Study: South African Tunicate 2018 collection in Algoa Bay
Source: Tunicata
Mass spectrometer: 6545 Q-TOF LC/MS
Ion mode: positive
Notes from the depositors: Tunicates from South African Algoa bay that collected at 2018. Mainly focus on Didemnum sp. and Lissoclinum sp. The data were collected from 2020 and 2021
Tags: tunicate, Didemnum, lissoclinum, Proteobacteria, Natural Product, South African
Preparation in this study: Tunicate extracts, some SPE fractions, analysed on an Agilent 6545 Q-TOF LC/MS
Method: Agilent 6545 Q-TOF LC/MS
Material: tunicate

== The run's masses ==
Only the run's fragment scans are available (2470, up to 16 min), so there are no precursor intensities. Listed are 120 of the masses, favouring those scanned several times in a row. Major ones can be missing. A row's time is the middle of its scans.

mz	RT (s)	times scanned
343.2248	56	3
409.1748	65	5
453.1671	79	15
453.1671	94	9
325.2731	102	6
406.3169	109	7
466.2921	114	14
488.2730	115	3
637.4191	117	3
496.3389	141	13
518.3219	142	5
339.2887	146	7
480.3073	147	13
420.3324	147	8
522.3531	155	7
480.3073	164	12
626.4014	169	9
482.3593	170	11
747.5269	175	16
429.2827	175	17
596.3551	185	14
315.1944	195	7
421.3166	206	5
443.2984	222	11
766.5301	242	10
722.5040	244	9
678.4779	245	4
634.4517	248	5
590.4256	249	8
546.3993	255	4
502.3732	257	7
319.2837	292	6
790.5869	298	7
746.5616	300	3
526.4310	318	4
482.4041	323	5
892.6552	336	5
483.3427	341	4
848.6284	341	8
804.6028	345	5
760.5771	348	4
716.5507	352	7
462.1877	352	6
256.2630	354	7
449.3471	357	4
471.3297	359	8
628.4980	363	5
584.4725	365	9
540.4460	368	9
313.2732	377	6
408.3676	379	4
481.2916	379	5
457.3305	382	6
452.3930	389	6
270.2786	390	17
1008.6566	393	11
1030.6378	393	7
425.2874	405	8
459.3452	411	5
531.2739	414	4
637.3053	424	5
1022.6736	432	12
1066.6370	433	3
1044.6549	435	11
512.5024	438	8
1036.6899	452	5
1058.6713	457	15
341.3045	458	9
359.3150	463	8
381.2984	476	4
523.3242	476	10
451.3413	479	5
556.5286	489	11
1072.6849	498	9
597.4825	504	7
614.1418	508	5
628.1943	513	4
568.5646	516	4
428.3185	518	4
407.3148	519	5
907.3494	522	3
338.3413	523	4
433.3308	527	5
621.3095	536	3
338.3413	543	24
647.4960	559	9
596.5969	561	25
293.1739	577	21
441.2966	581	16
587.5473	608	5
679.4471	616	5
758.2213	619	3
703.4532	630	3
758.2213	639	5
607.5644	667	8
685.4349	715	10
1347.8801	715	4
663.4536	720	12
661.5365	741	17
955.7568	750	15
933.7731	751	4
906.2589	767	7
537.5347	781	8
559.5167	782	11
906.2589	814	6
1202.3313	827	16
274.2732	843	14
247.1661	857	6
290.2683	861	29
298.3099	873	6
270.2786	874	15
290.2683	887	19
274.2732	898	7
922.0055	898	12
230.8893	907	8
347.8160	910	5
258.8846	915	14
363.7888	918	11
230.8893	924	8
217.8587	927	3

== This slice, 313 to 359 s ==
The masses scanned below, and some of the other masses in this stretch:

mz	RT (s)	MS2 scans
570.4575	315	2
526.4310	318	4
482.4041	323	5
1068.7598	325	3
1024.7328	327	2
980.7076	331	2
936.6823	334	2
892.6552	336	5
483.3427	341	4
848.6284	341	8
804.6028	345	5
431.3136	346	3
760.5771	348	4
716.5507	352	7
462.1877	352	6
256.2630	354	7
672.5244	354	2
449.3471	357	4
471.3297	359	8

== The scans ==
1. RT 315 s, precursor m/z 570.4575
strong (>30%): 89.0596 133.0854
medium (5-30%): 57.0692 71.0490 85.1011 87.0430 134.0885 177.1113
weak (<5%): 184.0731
Likely formula C29H60O9 ([M+NH4]+, ion C29H64NO9+). Confidence 0.93. Class: Organooxygen compounds.
Structure candidates for C29H60O9 [M+NH4]+, most likely first: CCCCCCCCCCCC(C)OCCOCCOCCOCCOCCOCCOCCOCCO, p=0.26; CCCCCCCCCCCCCOCCOCCOCCOCCOCCOCCOCCOCCO, p=0.14; CCCCCCCCCCC(CC)OCCOCCOCCOCCOCCOCCOCCOCCO (in silico), p=0.04; CCCCCCC(CCCCCC)OCCOCCOCCOCCOCCOCCOCCOCCO (in silico), p=0.03; other, p=0.53
Peak formulas, by exact mass: 57.0692 C4H9+; 71.0490 C4H7O+; 85.1011 C6H13+; 87.0430 C4H7O2+; 89.0596 C4H9O2+; 133.0854 C6H13O3+; 177.1113 C8H17O4+

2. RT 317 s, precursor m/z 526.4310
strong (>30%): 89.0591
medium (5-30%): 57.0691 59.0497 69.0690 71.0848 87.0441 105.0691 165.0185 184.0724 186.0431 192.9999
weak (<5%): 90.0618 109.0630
Tentatively CCCCCCCCCCCCCOCCOCCOCCOCCOCCOCCOCCO or a related isomer (C27H56O8, [M+NH4]+). Confidence 0.61. Class: Organooxygen compounds. A better scan would help confirm this.
Peak formulas, by exact mass: 57.0691 C4H9+; 59.0497 C3H7O+; 69.0690 C5H9+; 71.0848 C5H11+; 87.0441 C4H7O2+; 105.0691 C8H9+

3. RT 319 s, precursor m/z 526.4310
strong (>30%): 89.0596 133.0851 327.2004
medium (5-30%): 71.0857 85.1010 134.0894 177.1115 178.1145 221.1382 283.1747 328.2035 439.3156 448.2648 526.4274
Likely formula C27H56O8 ([M+NH4]+, ion C27H60NO8+). Confidence 0.95.
Structure candidates for C27H56O8 [M+NH4]+, most likely first: CCCCCCCCCCCCCOCCOCCOCCOCCOCCOCCOCCO, p=0.19; CCCCCCCCCCCC(C)OCCOCCOCCOCCOCCOCCOCCO (in silico), p=0.10; other, p=0.71
Peak formulas, by exact mass: 71.0857 C5H11+; 85.1010 C6H13+; 283.1747 C12H27O7+; 327.2004 C14H31O8+; 526.4274 C27H60NO8+ (precursor)

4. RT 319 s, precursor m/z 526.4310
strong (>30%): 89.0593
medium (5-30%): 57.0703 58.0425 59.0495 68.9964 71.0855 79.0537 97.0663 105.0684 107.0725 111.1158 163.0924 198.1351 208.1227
Likely formula C27H56O8 ([M+NH4]+, ion C27H60NO8+). A better scan would help confirm this. Confidence 0.92.
Structure candidates for C27H56O8 [M+NH4]+, most likely first: CCCCCCCCCCCCCOCCOCCOCCOCCOCCOCCOCCO, p=0.17; CCCCCCCCCCCC(C)OCCOCCOCCOCCOCCOCCOCCO (in silico), p=0.09; other, p=0.74
Peak formulas, by exact mass: 57.0703 C4H9+; 59.0495 C3H7O+; 68.9964 C3HO2+; 71.0855 C5H11+; 79.0537 C6H7+; 111.1158 C8H15+

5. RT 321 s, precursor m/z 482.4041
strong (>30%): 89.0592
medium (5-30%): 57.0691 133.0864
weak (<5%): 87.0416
Likely formula C25H52O7 ([M+NH4]+, ion C25H56NO7+). Confidence 0.95. Class: Organooxygen compounds.
Structure candidates for C25H52O7 [M+NH4]+, most likely first: CCCCCCCCCCCCCOCCOCCOCCOCCOCCOCCO, p=0.51; CC(C)CCCCCCCCCCOCCOCCOCCOCCOCCOCCO, p=0.04; other, p=0.45
Peak formulas, by exact mass: 57.0691 C4H9+

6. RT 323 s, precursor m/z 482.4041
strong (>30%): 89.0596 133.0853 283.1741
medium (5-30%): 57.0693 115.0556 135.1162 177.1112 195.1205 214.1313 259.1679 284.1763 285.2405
Likely formula C25H52O7 ([M+NH4]+, ion C25H56NO7+). Confidence 0.90. Class: Organooxygen compounds.
Structure candidates for C25H52O7 [M+NH4]+, most likely first: CCCCCCCCCCCCCOCCOCCOCCOCCOCCOCCO, p=0.28; CCCCCCCCCCCC(C)OCCOCCOCCOCCOCCOCCO (in silico), p=0.06; other, p=0.66
Peak formulas, by exact mass: 57.0693 C4H9+; 135.1162 C10H15+; 283.1741 C12H27O7+

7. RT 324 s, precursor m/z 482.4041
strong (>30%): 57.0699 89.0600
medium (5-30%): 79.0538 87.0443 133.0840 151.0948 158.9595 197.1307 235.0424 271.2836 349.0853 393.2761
Likely formula C25H52O7 ([M+NH4]+, ion C25H56NO7+). A better scan would help confirm this. Confidence 0.89.
Structure candidates for C25H52O7 [M+NH4]+, most likely first: CCCCCCCCCCCCCOCCOCCOCCOCCOCCOCCO, p=0.34; other, p=0.66
Peak formulas, by exact mass: 57.0699 C4H9+; 79.0538 C6H7+; 87.0443 C4H7O2+

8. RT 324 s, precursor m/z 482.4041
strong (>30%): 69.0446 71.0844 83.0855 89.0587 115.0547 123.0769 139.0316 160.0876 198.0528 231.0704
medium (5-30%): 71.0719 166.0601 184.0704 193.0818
Ion formula C25H56NO7+; adduct and structure open. A better scan would help confirm this.

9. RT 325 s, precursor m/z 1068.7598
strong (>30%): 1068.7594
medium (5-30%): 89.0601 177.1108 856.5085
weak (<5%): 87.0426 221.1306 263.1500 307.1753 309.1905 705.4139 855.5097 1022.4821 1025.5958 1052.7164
Tentative composition C52H110NO20+. A better scan would help confirm this.

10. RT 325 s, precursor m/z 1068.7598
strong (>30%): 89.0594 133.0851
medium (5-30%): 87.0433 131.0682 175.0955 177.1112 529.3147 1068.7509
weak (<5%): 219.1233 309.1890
Tentatively CCCCCCCCCCCCCCOCCOCCOCCOCCOCCOCCOCCOCCOCCOCCOCCOCCOCCOCCOCCOCCOCCOCCOCCO or a related isomer (C52H106O20, [M+NH4]+). Confidence 0.50.
Structure candidates for C52H106O20 [M+NH4]+, most likely first: CCCCCCCCCCCCCCOCCOCCOCCOCCOCCOCCOCCOCCOCCOCCOCCOCCOCCOCCOCCOCCOCCOCCOCCO, p=0.34; other, p=0.66
Peak formulas, by exact mass: 87.0433 C4H7O2+; 89.0594 C4H9O2+; 133.0851 C6H13O3+; 175.0955 C8H15O4+; 177.1112 C8H17O4+; 219.1233 C10H19O5+; 309.1890 C14H29O7+; 1068.7509 C52H110NO20+ (precursor)

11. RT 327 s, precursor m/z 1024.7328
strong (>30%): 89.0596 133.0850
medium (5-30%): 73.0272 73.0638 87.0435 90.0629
Likely formula C50H102O19 ([M+NH4]+, ion C50H106NO19+). A better scan would help confirm this. Confidence 0.73.
Structure candidates for C50H102O19 [M+NH4]+, most likely first: CCCCCCCCCCCCCCOCCOCCOCCOCCOCCOCCOCCOCCOCCOCCOCCOCCOCCOCCOCCOCCOCCOCCO, p=0.24; other, p=0.76
Peak formulas, by exact mass: 73.0638 C4H9O+; 87.0435 C4H7O2+; 89.0596 C4H9O2+; 133.0850 C6H13O3+

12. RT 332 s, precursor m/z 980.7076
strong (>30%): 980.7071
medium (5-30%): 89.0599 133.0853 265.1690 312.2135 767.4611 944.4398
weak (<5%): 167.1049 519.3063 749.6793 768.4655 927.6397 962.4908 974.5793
Tentative composition C48H102NO18+. A better scan would help confirm this.

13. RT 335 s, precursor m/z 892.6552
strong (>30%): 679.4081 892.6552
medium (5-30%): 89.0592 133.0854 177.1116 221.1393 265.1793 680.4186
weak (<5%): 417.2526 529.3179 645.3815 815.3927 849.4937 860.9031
Tentatively CCCCCCCCCCCCCCOCCOCCOCCOCCOCCOCCOCCOCCOCCOCCOCCOCCOCCOCCOCCO or a related isomer (C44H90O16, [M+NH4]+). A better scan would help confirm this. Confidence 0.51.
Structure candidates for C44H90O16 [M+NH4]+, most likely first: CCCCCCCCCCCCCCOCCOCCOCCOCCOCCOCCOCCOCCOCCOCCOCCOCCOCCOCCOCCO, p=0.26; other, p=0.74
Peak formulas, by exact mass: 89.0592 C4H9O2+; 133.0854 C6H13O3+; 177.1116 C8H17O4+; 221.1393 C10H21O5+; 265.1793 C16H25O3+; 417.2526 C24H35NO5+•; 679.4081 C30H63O16+; 892.6552 C44H94NO16+ (precursor)

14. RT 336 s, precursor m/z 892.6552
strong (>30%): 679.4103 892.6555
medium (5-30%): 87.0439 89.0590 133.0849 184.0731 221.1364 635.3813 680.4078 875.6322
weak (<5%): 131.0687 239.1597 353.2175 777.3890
Tentatively CCCCCCCCCCCCCCOCCOCCOCCOCCOCCOCCOCCOCCOCCOCCOCCOCCOCCOCCOCCO or a related isomer (C44H90O16, [M+NH4]+). A better scan would help confirm this. Confidence 0.51.
Structure candidates for C44H90O16 [M+NH4]+, most likely first: CCCCCCCCCCCCCCOCCOCCOCCOCCOCCOCCOCCOCCOCCOCCOCCOCCOCCOCCOCCO, p=0.26; other, p=0.74
Peak formulas, by exact mass: 87.0439 C4H7O2+; 89.0590 C4H9O2+; 133.0849 C6H13O3+; 353.2175 C16H33O8+; 635.3813 C28H59O15+; 679.4103 C30H63O16+; 680.4078 C29H62NO16+; 875.6322 C44H91O16+; 892.6555 C44H94NO16+ (precursor)

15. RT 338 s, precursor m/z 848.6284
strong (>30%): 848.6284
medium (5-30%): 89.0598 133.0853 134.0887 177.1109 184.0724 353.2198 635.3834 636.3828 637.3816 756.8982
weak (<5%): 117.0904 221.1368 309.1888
Tentative composition C42H90NO15+. A better scan would help confirm this. Confidence 0.74.
Peak formulas, by exact mass: 89.0598 C4H9O2+; 117.0904 C6H13O2+; 133.0853 C6H13O3+; 309.1888 C14H29O7+; 353.2198 C19H31NO5+•; 635.3834 C28H59O15+; 636.3828 C27H58NO15+; 848.6284 C42H90NO15+ (precursor)

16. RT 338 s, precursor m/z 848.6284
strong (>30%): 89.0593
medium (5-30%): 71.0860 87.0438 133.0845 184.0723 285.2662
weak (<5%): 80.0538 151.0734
Tentative composition C42H90NO15+. A better scan would help confirm this. Confidence 0.74.
Structure candidates for C42H86O15 [M+NH4]+, most likely first: CCCCCCCCCCCCCCOCCOCCOCCOCCOCCOCCOCCOCCOCCOCCOCCOCCOCCOCCO, p=0.24; other, p=0.76
Peak formulas, by exact mass: 71.0860 C5H11+; 87.0438 C4H7O2+; 89.0593 C4H9O2+

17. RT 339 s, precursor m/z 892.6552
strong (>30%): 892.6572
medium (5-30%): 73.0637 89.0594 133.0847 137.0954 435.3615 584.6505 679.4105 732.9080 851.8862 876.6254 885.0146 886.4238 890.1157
Tentative composition C44H94NO16+. A better scan would help confirm this.

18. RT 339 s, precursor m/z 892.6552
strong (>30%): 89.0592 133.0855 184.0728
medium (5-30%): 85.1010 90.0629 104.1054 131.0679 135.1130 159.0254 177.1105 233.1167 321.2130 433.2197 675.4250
By mass alone: 89.0592 C4H9O2+, 85.1010 C6H13+. Often a marker: 89.0592 (polyethylene glycol unit); isomers are possible. No confident formula. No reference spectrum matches.

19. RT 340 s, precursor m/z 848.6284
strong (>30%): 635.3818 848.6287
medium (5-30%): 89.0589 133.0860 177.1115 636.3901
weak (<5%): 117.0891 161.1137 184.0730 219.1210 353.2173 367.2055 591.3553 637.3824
Likely formula C42H86O15 ([M+NH4]+, ion C42H90NO15+). A better scan would help confirm this. Confidence 0.70.
Structure candidates for C42H86O15 [M+NH4]+, most likely first: CCCCCCCCCCCCCCOCCOCCOCCOCCOCCOCCOCCOCCOCCOCCOCCOCCOCCOCCO, p=0.24; other, p=0.76
Peak formulas, by exact mass: 89.0589 C4H9O2+; 133.0860 C6H13O3+; 177.1115 C8H17O4+; 353.2173 C16H33O8+; 367.2055 C27H27O+; 591.3553 C26H55O14+; 635.3818 C28H59O15+; 848.6287 C42H90NO15+ (precursor)

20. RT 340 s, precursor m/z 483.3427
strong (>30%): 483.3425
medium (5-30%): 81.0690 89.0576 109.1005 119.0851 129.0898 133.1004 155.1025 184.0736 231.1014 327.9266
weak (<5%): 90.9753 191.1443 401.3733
By mass alone: 133.1004 C10H13+, 119.0851 C9H11+, 109.1005 C8H13+, 81.0690 C6H9+. No confident formula. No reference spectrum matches.

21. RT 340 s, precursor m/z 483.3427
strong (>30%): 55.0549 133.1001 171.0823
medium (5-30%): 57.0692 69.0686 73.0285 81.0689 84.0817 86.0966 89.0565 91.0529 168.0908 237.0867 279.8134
By mass alone: 86.0966 C5H12N+, 73.0285 C3H5O2+, 57.0692 C4H9+, 55.0549 C4H7+. Often a marker: 86.0966 (leucine or isoleucine immonium); isomers are possible. No confident formula. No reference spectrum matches.

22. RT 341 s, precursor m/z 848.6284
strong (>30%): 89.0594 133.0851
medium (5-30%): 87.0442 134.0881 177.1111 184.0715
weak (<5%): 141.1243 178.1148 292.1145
Tentatively CCCCCCCCCCCCCCOCCOCCOCCOCCOCCOCCOCCOCCOCCOCCOCCOCCOCCOCCO or a related isomer (C42H86O15, [M+NH4]+). A better scan would help confirm this. Confidence 0.62.
Peak formulas, by exact mass: 87.0442 C4H7O2+; 89.0594 C4H9O2+; 133.0851 C6H13O3+; 177.1111 C8H17O4+

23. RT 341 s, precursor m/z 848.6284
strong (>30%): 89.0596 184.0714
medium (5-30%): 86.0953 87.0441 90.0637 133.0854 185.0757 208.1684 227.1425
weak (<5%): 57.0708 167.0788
By mass alone: 89.0596 C4H9O2+, 87.0441 C4H7O2+. Often a marker: 89.0596 (polyethylene glycol unit); isomers are possible. No confident formula. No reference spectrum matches.

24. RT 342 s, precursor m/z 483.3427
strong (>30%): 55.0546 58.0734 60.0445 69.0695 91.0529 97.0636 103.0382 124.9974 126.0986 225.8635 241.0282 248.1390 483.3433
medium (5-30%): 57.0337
By mass alone: 103.0382 C4H7O3+, 69.0695 C5H9+, 60.0445 C2H6NO+, 57.0337 C3H5O+, 55.0546 C4H7+. No confident formula. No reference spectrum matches.

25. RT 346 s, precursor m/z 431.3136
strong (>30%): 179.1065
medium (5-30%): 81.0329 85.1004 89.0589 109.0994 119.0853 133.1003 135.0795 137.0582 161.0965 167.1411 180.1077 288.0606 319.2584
By mass alone: 133.1003 C10H13+, 119.0853 C9H11+, 89.0589 C4H9O2+, 85.1004 C6H13+. No confident formula. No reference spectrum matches.

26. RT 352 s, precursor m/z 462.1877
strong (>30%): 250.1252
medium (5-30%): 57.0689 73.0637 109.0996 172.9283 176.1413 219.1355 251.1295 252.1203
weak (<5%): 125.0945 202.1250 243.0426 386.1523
Tentative composition C25H29NNaO6+. A better scan would help confirm this. Much of the strong signal is not assigned to this ion.

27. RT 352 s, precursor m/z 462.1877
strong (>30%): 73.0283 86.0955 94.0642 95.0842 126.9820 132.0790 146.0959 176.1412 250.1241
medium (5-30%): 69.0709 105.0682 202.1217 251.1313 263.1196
Tentative composition C25H29NNaO6+. A better scan would help confirm this. Confidence 0.75.
Peak formulas, by exact mass: 73.0283 C3H5O2+; 86.0955 C5H12N+; 94.0642 C6H8N+; 132.0790 C7H11NNa+; 146.0959 C10H12N+; 176.1412 C10H19NNa+; 202.1217 C13H16NO+; 251.1313 C17H17NO+•

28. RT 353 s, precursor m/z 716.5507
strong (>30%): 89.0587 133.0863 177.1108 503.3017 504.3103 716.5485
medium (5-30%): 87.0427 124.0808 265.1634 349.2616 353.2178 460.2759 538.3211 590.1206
Tentative composition C36H78NO12+. A better scan would help confirm this.

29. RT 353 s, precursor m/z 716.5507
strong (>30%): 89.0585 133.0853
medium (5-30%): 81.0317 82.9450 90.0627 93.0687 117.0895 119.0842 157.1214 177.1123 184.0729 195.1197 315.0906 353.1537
Likely formula C36H74O12 ([M+NH4]+, ion C36H78NO12+).

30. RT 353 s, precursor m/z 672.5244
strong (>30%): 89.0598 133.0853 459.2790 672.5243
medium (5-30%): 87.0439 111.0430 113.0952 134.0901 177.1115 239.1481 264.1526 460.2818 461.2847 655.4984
Likely formula C34H70O11 ([M+NH4]+, ion C34H74NO11+). Confidence 0.88. Class: Organooxygen compounds.
Structure candidates for C34H70O11 [M+NH4]+, most likely first: CCCCCCCCCCCCCCOCCOCCOCCOCCOCCOCCOCCOCCOCCOCCO, p=0.28; CCCCCCCCCCCCC(C)OCCOCCOCCOCCOCCOCCOCCOCCOCCOCCO (in silico), p=0.05; other, p=0.67
Peak formulas, by exact mass: 87.0439 C4H7O2+; 89.0598 C4H9O2+; 111.0430 C6H7O2+; 113.0952 C7H13O+; 133.0853 C6H13O3+; 177.1115 C8H17O4+; 239.1481 C10H23O6+; 459.2790 C20H43O11+; 655.4984 C34H71O11+; 672.5243 C34H74NO11+ (precursor)

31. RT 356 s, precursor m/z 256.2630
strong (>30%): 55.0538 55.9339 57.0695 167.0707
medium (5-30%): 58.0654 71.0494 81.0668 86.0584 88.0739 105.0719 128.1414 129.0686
Ion formula C16H34NO+; adduct and structure open.

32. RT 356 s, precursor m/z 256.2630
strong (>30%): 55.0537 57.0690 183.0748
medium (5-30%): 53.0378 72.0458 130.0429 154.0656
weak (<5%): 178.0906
Tentative composition C16H34NO+. Confidence 0.73.
Peak formulas, by exact mass: 53.0378 C4H5+; 55.0537 C4H7+; 57.0690 C4H9+

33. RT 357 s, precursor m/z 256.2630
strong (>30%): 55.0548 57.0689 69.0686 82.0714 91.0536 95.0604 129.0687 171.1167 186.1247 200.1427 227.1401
Ion formula C16H34NO+; adduct and structure open. A better scan would help confirm this.

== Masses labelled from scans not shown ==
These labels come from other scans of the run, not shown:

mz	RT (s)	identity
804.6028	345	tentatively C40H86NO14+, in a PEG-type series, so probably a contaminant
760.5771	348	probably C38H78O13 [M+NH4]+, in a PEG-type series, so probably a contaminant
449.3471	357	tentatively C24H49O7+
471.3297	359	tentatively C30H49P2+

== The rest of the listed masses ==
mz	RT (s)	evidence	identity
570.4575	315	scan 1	probably C29H60O9 [M+NH4]+
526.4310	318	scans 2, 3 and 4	tentatively CCCCCCCCCCCCCOCCOCCOCCOCCOCCOCCOCCO or an isomer, C27H56O8 [M+NH4]+, usually a lab contaminant
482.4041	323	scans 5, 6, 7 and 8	probably C25H52O7 [M+NH4]+
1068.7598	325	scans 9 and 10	tentatively CCCCCCCCCCCCCCOCCOCCOCCOCCOCCOCCOCCOCCOCCOCCOCCOCCOCCOCCOCCOCCOCCOCCOCCO or an isomer, C52H106O20 [M+NH4]+, usually a lab contaminant
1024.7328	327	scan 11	probably C50H102O19 [M+NH4]+, in a PEG-type series, so probably a contaminant
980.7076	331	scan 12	tentatively C48H102NO18+, in a PEG-type series, so probably a contaminant
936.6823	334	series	probably an ethoxylated polymer, in a series 44.026 Da apart in neutral mass
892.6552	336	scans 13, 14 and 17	tentatively CCCCCCCCCCCCCCOCCOCCOCCOCCOCCOCCOCCOCCOCCOCCOCCOCCOCCOCCOCCO or an isomer, C44H90O16 [M+NH4]+, usually a lab contaminant
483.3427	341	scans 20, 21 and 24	no label
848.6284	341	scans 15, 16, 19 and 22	tentatively CCCCCCCCCCCCCCOCCOCCOCCOCCOCCOCCOCCOCCOCCOCCOCCOCCOCCOCCO or an isomer, C42H86O15 [M+NH4]+, usually a lab contaminant
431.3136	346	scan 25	no label
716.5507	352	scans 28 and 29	probably C36H74O12 [M+NH4]+, in a PEG-type series, so probably a contaminant
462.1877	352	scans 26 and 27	tentatively C25H29NNaO6+ (the spectrum may be mixed)
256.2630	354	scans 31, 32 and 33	probably C16H34NO+
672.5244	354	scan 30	probably C34H70O11 [M+NH4]+, in a PEG-type series, so probably a contaminant